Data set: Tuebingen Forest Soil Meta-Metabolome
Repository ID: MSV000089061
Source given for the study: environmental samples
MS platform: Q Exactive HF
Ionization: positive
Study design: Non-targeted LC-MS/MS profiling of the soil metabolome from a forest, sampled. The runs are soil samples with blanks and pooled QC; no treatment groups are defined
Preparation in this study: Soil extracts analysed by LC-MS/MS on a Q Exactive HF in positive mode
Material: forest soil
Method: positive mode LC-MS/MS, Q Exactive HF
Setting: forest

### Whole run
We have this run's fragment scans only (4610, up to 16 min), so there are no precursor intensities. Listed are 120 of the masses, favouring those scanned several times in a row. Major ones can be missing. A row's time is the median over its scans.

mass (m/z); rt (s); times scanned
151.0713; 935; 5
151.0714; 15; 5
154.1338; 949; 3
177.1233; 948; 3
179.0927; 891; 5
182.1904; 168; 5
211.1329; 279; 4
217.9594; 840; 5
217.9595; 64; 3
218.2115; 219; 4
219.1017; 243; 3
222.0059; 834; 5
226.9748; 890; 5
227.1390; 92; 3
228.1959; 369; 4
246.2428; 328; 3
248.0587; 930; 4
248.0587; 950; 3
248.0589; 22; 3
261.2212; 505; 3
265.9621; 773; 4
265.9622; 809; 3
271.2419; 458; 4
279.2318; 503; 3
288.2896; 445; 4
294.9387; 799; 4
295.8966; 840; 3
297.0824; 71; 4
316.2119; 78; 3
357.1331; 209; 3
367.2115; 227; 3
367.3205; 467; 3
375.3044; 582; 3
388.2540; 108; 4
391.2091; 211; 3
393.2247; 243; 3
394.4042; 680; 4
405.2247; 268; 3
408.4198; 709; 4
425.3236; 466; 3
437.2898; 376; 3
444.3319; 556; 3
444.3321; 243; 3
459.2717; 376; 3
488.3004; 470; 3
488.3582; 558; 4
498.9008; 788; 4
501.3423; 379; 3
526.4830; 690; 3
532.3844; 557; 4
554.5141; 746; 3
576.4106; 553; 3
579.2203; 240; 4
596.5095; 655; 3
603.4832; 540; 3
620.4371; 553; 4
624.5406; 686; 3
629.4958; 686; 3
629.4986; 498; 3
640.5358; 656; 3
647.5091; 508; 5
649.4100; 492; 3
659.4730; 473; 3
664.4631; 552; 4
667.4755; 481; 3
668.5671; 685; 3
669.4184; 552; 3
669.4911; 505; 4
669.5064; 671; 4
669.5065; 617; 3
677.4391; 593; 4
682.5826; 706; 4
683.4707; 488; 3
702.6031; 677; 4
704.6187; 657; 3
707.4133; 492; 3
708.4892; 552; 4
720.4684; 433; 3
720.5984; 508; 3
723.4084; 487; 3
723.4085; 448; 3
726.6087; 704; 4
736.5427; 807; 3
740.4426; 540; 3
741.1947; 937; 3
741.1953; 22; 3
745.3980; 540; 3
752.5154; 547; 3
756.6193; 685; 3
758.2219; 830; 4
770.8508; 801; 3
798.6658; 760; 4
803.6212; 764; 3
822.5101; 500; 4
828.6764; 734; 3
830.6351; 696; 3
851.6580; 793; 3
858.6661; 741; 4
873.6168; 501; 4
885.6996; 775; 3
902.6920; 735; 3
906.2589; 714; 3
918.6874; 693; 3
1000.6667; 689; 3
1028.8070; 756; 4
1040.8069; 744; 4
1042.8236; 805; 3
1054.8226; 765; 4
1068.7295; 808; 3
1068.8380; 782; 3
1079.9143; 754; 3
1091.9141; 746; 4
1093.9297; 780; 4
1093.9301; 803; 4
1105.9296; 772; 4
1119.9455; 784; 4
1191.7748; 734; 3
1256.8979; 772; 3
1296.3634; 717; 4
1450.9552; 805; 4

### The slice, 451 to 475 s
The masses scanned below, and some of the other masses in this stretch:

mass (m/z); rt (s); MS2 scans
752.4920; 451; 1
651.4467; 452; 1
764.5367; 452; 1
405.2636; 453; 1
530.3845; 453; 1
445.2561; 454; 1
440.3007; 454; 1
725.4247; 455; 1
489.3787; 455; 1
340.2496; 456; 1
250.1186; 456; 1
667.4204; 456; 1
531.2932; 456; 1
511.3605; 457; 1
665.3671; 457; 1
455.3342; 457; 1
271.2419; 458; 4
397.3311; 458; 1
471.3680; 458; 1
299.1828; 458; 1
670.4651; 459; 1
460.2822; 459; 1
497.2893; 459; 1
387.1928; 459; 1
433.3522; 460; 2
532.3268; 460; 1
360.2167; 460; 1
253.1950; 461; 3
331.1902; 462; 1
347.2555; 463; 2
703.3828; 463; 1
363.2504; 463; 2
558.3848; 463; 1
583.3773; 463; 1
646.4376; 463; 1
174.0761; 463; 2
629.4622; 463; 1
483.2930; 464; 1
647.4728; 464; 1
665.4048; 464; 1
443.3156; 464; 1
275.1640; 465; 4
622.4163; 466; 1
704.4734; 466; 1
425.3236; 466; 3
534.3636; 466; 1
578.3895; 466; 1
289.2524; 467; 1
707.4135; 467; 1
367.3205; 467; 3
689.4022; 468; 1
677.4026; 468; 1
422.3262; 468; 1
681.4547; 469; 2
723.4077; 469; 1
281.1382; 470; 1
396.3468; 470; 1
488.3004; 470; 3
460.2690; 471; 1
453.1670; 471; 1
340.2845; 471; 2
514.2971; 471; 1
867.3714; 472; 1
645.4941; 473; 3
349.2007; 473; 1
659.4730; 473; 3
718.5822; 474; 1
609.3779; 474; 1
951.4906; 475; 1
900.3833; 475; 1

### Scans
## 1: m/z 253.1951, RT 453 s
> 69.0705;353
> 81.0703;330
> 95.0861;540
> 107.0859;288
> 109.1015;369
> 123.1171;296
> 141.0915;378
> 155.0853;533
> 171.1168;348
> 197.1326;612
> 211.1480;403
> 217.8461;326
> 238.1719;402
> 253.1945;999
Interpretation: Ion formula C19H25+; adduct and structure open. Confidence 1.00.
Fragment ions: 69.0705 = C5H9+ (loss of C14H16); 81.0703 = C6H9+ (loss of C13H16); 95.0861 = C7H11+ (loss of C12H14); 107.0859 = C8H11+ (loss of C11H14); 109.1015 = C8H13+ (loss of C11H12); 155.0853 = C12H11+ (loss of C7H14); 171.1168 = C13H15+ (loss of C6H10); 197.1326 = C15H17+ (loss of C4H8); 211.1480 = C16H19+ (loss of C3H6); 238.1719 = C18H22+•; 253.1945 = C19H25+ (precursor)

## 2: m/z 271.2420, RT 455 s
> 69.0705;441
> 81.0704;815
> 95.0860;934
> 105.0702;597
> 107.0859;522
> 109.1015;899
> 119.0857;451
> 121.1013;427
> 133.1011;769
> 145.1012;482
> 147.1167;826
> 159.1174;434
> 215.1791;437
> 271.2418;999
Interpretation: Mass differences fit C4H8 to 215.1791. By mass alone: 119.0857 C9H11+, 109.1015 C8H13+, 107.0859 C8H11+, 105.0702 C8H9+, 95.0860 C7H11+, 81.0704 C6H9+. Formula: undetermined. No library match.

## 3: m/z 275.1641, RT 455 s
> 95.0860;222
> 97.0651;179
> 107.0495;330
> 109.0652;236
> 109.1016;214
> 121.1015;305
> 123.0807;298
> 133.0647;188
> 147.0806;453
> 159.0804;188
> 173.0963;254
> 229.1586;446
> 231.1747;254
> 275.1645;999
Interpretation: Ion formula C17H23O3+; adduct and structure open. Confidence 1.00. Class: Prenol lipids.
Fragment ions: 95.0860 = C7H11+ (loss of C10H12O3); 97.0651 = C6H9O+ (loss of C11H14O2); 107.0495 = C7H7O+ (loss of C10H16O2); 109.0652 = C7H9O+ (loss of C10H14O2); 109.1016 = C8H13+ (loss of C9H10O3); 123.0807 = C8H11O+ (loss of C9H12O2); 133.0647 = C9H9O+ (loss of C8H14O2); 147.0806 = C10H11O+ (loss of C7H12O2); 159.0804 = C11H11O+ (loss of C6H12O2); 173.0963 = C12H13O+ (loss of C5H10O2); 229.1586 = C16H21O+ (loss of CH2O2); 231.1747 = C16H23O+ (loss of CO2); 275.1645 = C17H23O3+ (precursor)

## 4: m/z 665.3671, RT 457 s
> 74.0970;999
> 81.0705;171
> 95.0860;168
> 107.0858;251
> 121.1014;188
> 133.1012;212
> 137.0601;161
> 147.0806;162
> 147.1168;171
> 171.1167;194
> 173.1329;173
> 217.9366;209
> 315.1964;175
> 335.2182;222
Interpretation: By mass alone: 173.1329 C13H17+, 171.1167 C13H15+, 137.0601 C8H9O2+, 107.0858 C8H11+, 95.0860 C7H11+, 74.0970 C4H12N+. Formula: undetermined. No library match.

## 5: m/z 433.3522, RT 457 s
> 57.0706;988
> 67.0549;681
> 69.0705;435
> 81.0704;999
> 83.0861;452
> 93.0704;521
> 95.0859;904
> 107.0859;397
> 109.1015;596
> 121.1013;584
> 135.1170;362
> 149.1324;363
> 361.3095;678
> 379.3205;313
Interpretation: C24H49O6+; most likely C24H48O6 as [M+H]+. No structure assigned. Confidence 0.76.
Possible structures for C24H48O6 [M+H]+ (probability): CCCCCCCC(O)C(O)CCC(O)C(O)CCCCCCCCCCC(=O)O (in silico) (0.06); Tetrasclerol F, CCCCCCCCCC(O)C(O)CCC(O)C(O)CCCCCCCCC(=O)O (0.04); not listed (0.90)
Fragment ions: 57.0706 = C4H9+; 67.0549 = C5H7+; 69.0705 = C5H9+; 81.0704 = C6H9+; 83.0861 = C6H11+; 93.0704 = C7H9+; 95.0859 = C7H11+; 107.0859 = C8H11+; 109.1015 = C8H13+; 149.1324 = C11H17+; 361.3095 = C24H41O2+; 379.3205 = C24H43O3+ (loss of 3 H2O)

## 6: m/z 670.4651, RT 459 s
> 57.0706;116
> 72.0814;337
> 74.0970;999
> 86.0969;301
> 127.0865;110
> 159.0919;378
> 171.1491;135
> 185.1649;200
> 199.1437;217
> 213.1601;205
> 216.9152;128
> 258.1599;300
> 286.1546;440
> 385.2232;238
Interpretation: By mass alone: 171.1491 C9H19N2O+, 159.0919 C10H11N2+, 127.0865 C6H11N2O+, 86.0969 C5H12N+. Commonly read as 159.0919 (tryptophan immonium), 86.0969 (leucine or isoleucine immonium), though other structures fit. Formula: undetermined. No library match.

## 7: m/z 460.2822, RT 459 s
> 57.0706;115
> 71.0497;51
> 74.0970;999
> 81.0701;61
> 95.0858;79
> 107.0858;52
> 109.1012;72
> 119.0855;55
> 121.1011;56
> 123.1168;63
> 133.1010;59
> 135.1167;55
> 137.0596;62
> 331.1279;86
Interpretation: By mass alone: 119.0855 C9H11+, 109.1012 C8H13+, 107.0858 C8H11+, 95.0858 C7H11+, 81.0701 C6H9+, 71.0497 C4H7O+. Formula: undetermined. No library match.

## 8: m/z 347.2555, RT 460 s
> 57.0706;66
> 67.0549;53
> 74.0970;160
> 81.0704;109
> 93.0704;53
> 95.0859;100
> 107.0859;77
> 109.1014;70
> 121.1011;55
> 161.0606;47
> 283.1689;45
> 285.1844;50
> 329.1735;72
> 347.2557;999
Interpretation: Tentative composition C20H36NaO3+. This scan alone may not settle the call. Confidence 0.76.
Fragment ions: 57.0706 = C4H9+; 67.0549 = C5H7+; 81.0704 = C6H9+; 93.0704 = C7H9+; 95.0859 = C7H11+; 107.0859 = C8H11+; 109.1014 = C8H13+; 347.2557 = C20H36NaO3+ (precursor)

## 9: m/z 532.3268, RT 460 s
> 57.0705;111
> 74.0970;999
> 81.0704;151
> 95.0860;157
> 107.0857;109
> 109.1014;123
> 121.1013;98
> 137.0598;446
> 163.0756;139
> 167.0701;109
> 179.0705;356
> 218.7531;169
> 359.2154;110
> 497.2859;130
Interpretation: Tentative composition C30H46NO7+. Confidence 0.77.
Fragment ions: 57.0705 = C4H9+; 74.0970 = C4H12N+; 81.0704 = C6H9+; 95.0860 = C7H11+; 107.0857 = C8H11+; 109.1014 = C8H13+; 137.0598 = C8H9O2+; 163.0756 = C10H11O2+; 167.0701 = C9H11O3+; 179.0705 = C10H11O3+

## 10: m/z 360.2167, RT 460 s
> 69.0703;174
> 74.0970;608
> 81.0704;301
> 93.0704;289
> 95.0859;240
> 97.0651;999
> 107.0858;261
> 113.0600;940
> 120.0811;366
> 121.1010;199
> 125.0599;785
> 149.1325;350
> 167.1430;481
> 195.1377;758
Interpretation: Tentative composition C21H30NO4+. Confidence 0.80.
Fragment ions: 69.0703 = C5H9+; 74.0970 = C4H12N+; 81.0704 = C6H9+; 93.0704 = C7H9+; 95.0859 = C7H11+; 97.0651 = C6H9O+; 107.0858 = C8H11+; 113.0600 = C6H9O2+; 120.0811 = C8H10N+; 125.0599 = C7H9O2+; 149.1325 = C11H17+; 167.1430 = C11H19O+ (loss of C10H11NO3); 195.1377 = C12H19O2+ (loss of C9H11NO2)

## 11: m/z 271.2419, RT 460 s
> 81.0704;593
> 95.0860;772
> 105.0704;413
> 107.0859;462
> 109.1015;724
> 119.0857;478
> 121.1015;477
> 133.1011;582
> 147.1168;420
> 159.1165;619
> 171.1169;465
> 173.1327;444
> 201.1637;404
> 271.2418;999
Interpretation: Ion formula C20H31+; adduct and structure open. Confidence 1.00.
Fragment ions: 81.0704 = C6H9+ (loss of C14H22); 95.0860 = C7H11+ (loss of C13H20); 105.0704 = C8H9+ (loss of C12H22); 107.0859 = C8H11+ (loss of C12H20); 109.1015 = C8H13+ (loss of C12H18); 119.0857 = C9H11+ (loss of C11H20); 171.1169 = C13H15+ (loss of C7H16); 173.1327 = C13H17+ (loss of C7H14); 201.1637 = C15H21+ (loss of C5H10); 271.2418 = C20H31+ (precursor)

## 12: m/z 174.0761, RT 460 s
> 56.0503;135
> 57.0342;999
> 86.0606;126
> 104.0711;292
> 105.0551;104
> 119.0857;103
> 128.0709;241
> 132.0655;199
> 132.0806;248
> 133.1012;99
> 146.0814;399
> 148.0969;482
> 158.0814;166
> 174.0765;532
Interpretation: Ion formula C7H12NO4+; adduct and structure open. Confidence 0.98.
Fragment ions: 56.0503 = C3H6N+ (loss of C4H6O4); 57.0342 = C3H5O+ (loss of C4H7NO3); 86.0606 = C4H8NO+ (loss of C3H4O3); 104.0711 = C4H10NO2+ (loss of C3H2O2); 105.0551 = C4H9O3+ (loss of C3H3NO); 128.0709 = C6H10NO2+ (loss of CH2O2); 132.0655 = C5H10NO3+ (loss of C2H2O); 146.0814 = C6H12NO3+ (loss of CO); 174.0765 = C7H12NO4+ (precursor)

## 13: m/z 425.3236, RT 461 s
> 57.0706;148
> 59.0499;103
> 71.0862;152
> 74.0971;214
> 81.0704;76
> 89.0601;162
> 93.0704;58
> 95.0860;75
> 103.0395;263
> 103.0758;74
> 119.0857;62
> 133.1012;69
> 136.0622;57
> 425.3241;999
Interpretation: By mass alone: 136.0622 C5H6N5+, 119.0857 C9H11+, 103.0758 C5H11O2+, 103.0395 C4H7O3+, 95.0860 C7H11+, 93.0704 C7H9+, 89.0601 C4H9O2+, 81.0704 C6H9+. Commonly read as 136.0622 (protonated adenine), 89.0601 (polyethylene glycol unit), though other structures fit. Formula: undetermined. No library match.

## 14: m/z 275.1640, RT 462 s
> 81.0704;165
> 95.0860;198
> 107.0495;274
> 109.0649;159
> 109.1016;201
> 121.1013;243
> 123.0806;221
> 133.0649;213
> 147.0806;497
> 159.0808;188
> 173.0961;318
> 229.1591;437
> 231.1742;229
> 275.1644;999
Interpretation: C17H23O3+; most likely C17H22O3 as [M+H]+. No structure assigned. Confidence 0.98.
Possible structures for C17H22O3 [M+H]+ (probability): Podocarpic acid, CC1(C(=O)O)CCCC2(C)c3cc(O)ccc3CCC12 (0.31); CC1(C(=O)O)CCCC2(C)C3C=CC(=O)C=C3CCC12 (in silico) (0.03); not listed (0.66)
Fragment ions: 81.0704 = C6H9+ (loss of C11H14O3); 95.0860 = C7H11+ (loss of C10H12O3); 107.0495 = C7H7O+ (loss of C10H16O2); 109.0649 = C7H9O+ (loss of C10H14O2); 109.1016 = C8H13+ (loss of C9H10O3); 123.0806 = C8H11O+ (loss of C9H12O2); 133.0649 = C9H9O+ (loss of C8H14O2); 147.0806 = C10H11O+ (loss of C7H12O2); 159.0808 = C11H11O+ (loss of C6H12O2); 173.0961 = C12H13O+ (loss of C5H10O2); 229.1591 = C16H21O+ (loss of CH2O2); 231.1742 = C16H23O+ (loss of CO2); 275.1644 = C17H23O3+ (precursor)

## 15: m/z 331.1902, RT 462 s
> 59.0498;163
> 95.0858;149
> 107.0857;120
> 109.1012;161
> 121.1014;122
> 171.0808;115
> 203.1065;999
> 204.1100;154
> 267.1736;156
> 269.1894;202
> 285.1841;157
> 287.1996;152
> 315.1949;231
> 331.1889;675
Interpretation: Ion formula C20H27O4+; adduct and structure open. Confidence 1.00. Class: Prenol lipids.
Fragment ions: 59.0498 = C3H7O+; 95.0858 = C7H11+; 107.0857 = C8H11+; 109.1012 = C8H13+; 171.0808 = C12H11O+ (loss of C8H16O3); 203.1065 = C13H15O2+ (loss of C7H12O2); 269.1894 = C19H25O+ (loss of CH2O3); 331.1889 = C20H27O4+ (precursor)

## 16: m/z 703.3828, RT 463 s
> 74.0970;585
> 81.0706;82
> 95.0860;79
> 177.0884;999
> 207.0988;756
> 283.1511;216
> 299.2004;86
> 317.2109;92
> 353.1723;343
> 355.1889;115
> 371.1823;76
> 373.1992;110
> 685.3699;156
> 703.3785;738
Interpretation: By mass alone: 95.0860 C7H11+. Formula: undetermined. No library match.

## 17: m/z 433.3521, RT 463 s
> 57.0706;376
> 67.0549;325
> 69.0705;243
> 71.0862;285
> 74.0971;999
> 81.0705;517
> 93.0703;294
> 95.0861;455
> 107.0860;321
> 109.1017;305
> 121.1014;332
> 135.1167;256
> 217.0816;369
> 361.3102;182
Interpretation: C24H49O6+; most likely C24H48O6 as [M+H]+. No structure assigned. Confidence 0.72.
Possible structures for C24H48O6 [M+H]+ (probability): CCCCCCCC(O)C(O)CCC(O)C(O)CCCCCCCCCCC(=O)O (in silico) (0.06); Tetrasclerol F, CCCCCCCCCC(O)C(O)CCC(O)C(O)CCCCCCCCC(=O)O (0.04); not listed (0.90)
Fragment ions: 57.0706 = C4H9+; 67.0549 = C5H7+; 69.0705 = C5H9+; 71.0862 = C5H11+; 81.0705 = C6H9+; 93.0703 = C7H9+; 95.0861 = C7H11+; 107.0860 = C8H11+; 109.1017 = C8H13+; 361.3102 = C24H41O2+

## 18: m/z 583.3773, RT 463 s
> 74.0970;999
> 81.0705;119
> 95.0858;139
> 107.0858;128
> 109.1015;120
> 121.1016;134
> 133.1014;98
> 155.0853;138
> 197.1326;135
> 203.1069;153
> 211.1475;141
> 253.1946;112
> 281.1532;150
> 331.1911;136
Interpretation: By mass alone: 155.0853 C12H11+, 109.1015 C8H13+, 107.0858 C8H11+, 95.0858 C7H11+. Formula: undetermined. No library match.

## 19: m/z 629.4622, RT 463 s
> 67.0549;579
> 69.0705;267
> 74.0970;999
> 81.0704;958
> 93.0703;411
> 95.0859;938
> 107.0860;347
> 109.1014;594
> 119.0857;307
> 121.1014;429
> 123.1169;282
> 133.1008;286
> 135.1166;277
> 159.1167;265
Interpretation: By mass alone: 119.0857 C9H11+, 109.1014 C8H13+, 107.0860 C8H11+, 95.0859 C7H11+, 93.0703 C7H9+, 81.0704 C6H9+. Formula: undetermined. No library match.

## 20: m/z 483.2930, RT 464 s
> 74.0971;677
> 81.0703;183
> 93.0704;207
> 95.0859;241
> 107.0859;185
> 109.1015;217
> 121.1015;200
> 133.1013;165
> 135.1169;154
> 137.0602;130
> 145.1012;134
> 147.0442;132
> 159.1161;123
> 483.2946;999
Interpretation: By mass alone: 137.0602 C8H9O2+, 109.1015 C8H13+, 107.0859 C8H11+, 95.0859 C7H11+, 93.0704 C7H9+, 81.0703 C6H9+. Formula: undetermined. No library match.

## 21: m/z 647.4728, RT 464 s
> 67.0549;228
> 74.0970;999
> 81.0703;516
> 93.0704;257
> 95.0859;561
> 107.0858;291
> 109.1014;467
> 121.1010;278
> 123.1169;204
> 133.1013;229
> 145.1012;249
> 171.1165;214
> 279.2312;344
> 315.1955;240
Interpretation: By mass alone: 171.1165 C13H15+, 109.1014 C8H13+, 107.0858 C8H11+, 95.0859 C7H11+, 93.0704 C7H9+, 81.0703 C6H9+. Formula: undetermined. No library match.

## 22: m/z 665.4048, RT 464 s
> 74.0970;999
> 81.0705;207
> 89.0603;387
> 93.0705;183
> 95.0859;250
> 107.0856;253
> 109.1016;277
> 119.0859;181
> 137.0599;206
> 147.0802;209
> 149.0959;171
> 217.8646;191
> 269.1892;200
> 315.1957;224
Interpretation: By mass alone: 149.0959 C10H13O+, 147.0802 C10H11O+, 137.0599 C8H9O2+, 119.0859 C9H11+, 109.1016 C8H13+, 107.0856 C8H11+, 95.0859 C7H11+, 89.0603 C4H9O2+. Commonly read as 89.0603 (polyethylene glycol unit), though other structures fit. Formula: undetermined. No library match.

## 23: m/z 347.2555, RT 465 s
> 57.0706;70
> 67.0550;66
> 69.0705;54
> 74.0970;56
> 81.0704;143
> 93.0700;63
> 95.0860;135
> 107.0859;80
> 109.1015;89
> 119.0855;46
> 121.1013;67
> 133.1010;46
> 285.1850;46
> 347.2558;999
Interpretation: Tentative composition C20H36NaO3+. Confidence 0.78.
Fragment ions: 57.0706 = C4H9+; 67.0550 = C5H7+; 69.0705 = C5H9+; 81.0704 = C6H9+; 93.0700 = C7H9+; 95.0860 = C7H11+; 107.0859 = C8H11+; 109.1015 = C8H13+; 119.0855 = C9H11+; 347.2558 = C20H36NaO3+ (precursor)

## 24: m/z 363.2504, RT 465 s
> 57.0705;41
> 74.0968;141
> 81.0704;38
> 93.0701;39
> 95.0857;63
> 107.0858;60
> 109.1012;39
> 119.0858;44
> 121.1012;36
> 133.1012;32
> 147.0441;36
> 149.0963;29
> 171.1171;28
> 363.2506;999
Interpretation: By mass alone: 149.0963 C10H13O+, 119.0858 C9H11+, 109.1012 C8H13+, 107.0858 C8H11+, 95.0857 C7H11+, 93.0701 C7H9+, 81.0704 C6H9+, 74.0968 C4H12N+. Formula: undetermined. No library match.

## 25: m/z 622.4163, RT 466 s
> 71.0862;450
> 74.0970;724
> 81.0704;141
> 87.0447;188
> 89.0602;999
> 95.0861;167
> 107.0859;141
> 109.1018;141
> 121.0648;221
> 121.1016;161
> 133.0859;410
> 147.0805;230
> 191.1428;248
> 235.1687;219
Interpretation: By mass alone: 121.0648 C8H9O+, 109.1018 C8H13+, 107.0859 C8H11+, 95.0861 C7H11+, 89.0602 C4H9O2+, 81.0704 C6H9+. Commonly read as 89.0602 (polyethylene glycol unit), though other structures fit. Formula: undetermined. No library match.

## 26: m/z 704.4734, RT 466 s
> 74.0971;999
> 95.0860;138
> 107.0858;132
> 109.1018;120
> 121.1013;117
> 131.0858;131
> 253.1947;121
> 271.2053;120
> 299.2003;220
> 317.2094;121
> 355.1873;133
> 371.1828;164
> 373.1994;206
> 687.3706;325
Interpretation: Tentative composition C40H66NO9+. This ion alone may not settle the call. Confidence 0.52.
Fragment ions: 74.0971 = C4H12N+; 95.0860 = C7H11+; 107.0858 = C8H11+; 109.1018 = C8H13+; 131.0858 = C10H11+; 253.1947 = C19H25+; 271.2053 = C19H27O+; 299.2003 = C20H27O2+

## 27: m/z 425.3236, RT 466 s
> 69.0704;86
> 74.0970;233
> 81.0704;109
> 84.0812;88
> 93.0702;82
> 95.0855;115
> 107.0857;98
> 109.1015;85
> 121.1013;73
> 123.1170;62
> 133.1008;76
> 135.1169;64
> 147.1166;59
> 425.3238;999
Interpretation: By mass alone: 109.1015 C8H13+, 107.0857 C8H11+, 95.0855 C7H11+, 93.0702 C7H9+, 84.0812 C5H10N+, 81.0704 C6H9+, 69.0704 C5H9+. Commonly read as 84.0812 (lysine or pipecolate immonium), though other structures fit. Formula: undetermined. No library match.

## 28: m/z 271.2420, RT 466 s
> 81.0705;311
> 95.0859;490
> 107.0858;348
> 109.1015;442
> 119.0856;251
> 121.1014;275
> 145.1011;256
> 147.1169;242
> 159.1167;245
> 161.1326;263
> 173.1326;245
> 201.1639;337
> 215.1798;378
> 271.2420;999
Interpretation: Ion formula C20H31+; adduct and structure open. Confidence 1.00.
Fragment ions: 81.0705 = C6H9+ (loss of C14H22); 95.0859 = C7H11+ (loss of C13H20); 107.0858 = C8H11+ (loss of C12H20); 109.1015 = C8H13+ (loss of C12H18); 119.0856 = C9H11+ (loss of C11H20); 161.1326 = C12H17+ (loss of C8H14); 173.1326 = C13H17+ (loss of C7H14); 201.1639 = C15H21+ (loss of C5H10); 215.1798 = C16H23+ (loss of C4H8); 271.2420 = C20H31+ (precursor)

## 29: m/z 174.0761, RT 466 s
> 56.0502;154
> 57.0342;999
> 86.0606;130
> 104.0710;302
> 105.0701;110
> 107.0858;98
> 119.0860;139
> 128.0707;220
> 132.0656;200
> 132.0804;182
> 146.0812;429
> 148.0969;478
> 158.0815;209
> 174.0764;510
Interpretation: Ion formula C7H12NO4+; adduct and structure open. Confidence 0.98.
Fragment ions: 56.0502 = C3H6N+ (loss of C4H6O4); 57.0342 = C3H5O+ (loss of C4H7NO3); 86.0606 = C4H8NO+ (loss of C3H4O3); 104.0710 = C4H10NO2+ (loss of C3H2O2); 128.0707 = C6H10NO2+ (loss of CH2O2); 132.0656 = C5H10NO3+ (loss of C2H2O); 146.0812 = C6H12NO3+ (loss of CO); 174.0764 = C7H12NO4+ (precursor)

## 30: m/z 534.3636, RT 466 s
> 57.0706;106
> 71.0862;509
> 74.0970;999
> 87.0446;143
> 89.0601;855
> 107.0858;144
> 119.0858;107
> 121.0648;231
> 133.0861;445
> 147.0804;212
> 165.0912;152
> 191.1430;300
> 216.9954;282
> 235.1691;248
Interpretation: By mass alone: 165.0912 C10H13O2+, 121.0648 C8H9O+, 119.0858 C9H11+, 107.0858 C8H11+, 89.0601 C4H9O2+, 87.0446 C4H7O2+, 74.0970 C4H12N+. Commonly read as 89.0601 (polyethylene glycol unit), though other structures fit. Formula: undetermined. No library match.

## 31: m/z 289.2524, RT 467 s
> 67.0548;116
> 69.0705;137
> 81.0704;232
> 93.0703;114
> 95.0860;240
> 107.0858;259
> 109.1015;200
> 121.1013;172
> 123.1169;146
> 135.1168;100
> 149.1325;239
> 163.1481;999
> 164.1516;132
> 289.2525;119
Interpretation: Ion formula C20H33O+; adduct and structure open. Confidence 1.00.
Fragment ions: 67.0548 = C5H7+; 69.0705 = C5H9+; 81.0704 = C6H9+; 93.0703 = C7H9+ (loss of C13H24O); 95.0860 = C7H11+ (loss of C13H22O); 107.0858 = C8H11+ (loss of C12H22O); 109.1015 = C8H13+ (loss of C12H20O); 149.1325 = C11H17+ (loss of C9H16O); 163.1481 = C12H19+ (loss of C8H14O); 289.2525 = C20H33O+ (precursor)

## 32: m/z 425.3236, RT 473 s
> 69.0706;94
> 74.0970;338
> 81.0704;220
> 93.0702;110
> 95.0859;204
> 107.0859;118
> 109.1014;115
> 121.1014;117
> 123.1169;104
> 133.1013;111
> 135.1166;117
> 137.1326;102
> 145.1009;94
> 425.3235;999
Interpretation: By mass alone: 137.1326 C10H17+, 109.1014 C8H13+, 107.0859 C8H11+, 95.0859 C7H11+, 93.0702 C7H9+, 81.0704 C6H9+, 74.0970 C4H12N+. Formula: undetermined. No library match.

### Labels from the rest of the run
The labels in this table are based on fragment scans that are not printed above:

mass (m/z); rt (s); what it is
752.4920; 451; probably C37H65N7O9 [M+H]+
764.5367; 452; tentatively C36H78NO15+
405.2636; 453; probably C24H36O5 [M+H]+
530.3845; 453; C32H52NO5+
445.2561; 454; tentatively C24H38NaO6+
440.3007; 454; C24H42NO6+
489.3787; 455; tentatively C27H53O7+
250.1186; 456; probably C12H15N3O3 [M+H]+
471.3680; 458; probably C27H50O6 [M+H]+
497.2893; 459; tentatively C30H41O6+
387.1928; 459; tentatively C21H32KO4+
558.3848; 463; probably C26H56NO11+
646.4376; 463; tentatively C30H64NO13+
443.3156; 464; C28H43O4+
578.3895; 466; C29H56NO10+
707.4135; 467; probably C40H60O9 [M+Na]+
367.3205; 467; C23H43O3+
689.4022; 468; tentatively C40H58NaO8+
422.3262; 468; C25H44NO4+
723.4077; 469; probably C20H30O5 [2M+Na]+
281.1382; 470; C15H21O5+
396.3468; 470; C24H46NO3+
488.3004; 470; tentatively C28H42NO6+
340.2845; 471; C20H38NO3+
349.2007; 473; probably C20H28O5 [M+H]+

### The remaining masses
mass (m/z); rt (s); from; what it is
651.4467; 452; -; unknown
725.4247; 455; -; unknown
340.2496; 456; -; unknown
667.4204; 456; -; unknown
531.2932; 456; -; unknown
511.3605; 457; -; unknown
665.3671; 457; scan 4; unknown
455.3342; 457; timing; probably [M+Na]+ of the molecule that gives 433.3522 (C24H48O6)
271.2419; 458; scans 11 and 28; C20H31+
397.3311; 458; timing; probably [M+H-2H2O]+ of the molecule that gives 433.3522 (C24H48O6)
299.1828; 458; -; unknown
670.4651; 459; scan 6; unknown
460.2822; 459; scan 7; unknown
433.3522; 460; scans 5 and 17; probably C24H48O6 [M+H]+
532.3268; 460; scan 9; tentatively C30H46NO7+
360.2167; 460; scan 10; tentatively C21H30NO4+
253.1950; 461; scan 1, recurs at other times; C19H25+ (perhaps background, or a peak's tail)
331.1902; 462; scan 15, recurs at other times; C20H27O4+ (perhaps background, or a peak's tail)
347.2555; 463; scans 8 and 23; tentatively C20H36NaO3+
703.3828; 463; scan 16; unknown
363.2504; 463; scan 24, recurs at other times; unknown (perhaps background, or a peak's tail)
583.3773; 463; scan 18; unknown
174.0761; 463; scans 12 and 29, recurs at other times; C7H12NO4+ (perhaps background, or a peak's tail)
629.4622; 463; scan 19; unknown
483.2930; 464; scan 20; unknown
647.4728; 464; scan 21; unknown
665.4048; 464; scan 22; unknown
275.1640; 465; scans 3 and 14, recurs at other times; probably C17H22O3 [M+H]+ (perhaps background, or a peak's tail)
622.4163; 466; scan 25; unknown
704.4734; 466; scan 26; tentatively C40H66NO9+
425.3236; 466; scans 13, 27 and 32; unknown
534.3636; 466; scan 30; unknown
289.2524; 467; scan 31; C20H33O+
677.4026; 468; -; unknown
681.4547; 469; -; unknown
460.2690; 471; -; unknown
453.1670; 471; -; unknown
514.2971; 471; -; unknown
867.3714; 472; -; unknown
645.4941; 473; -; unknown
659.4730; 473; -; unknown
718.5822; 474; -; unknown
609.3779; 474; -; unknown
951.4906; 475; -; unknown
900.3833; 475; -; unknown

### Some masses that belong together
- At 460 s, 3 masses probably come from one molecule, C24H48O6: 433.3522 [M+H]+, 455.3342 [M+Na]+ and 397.3311 [M+H-2H2O]+.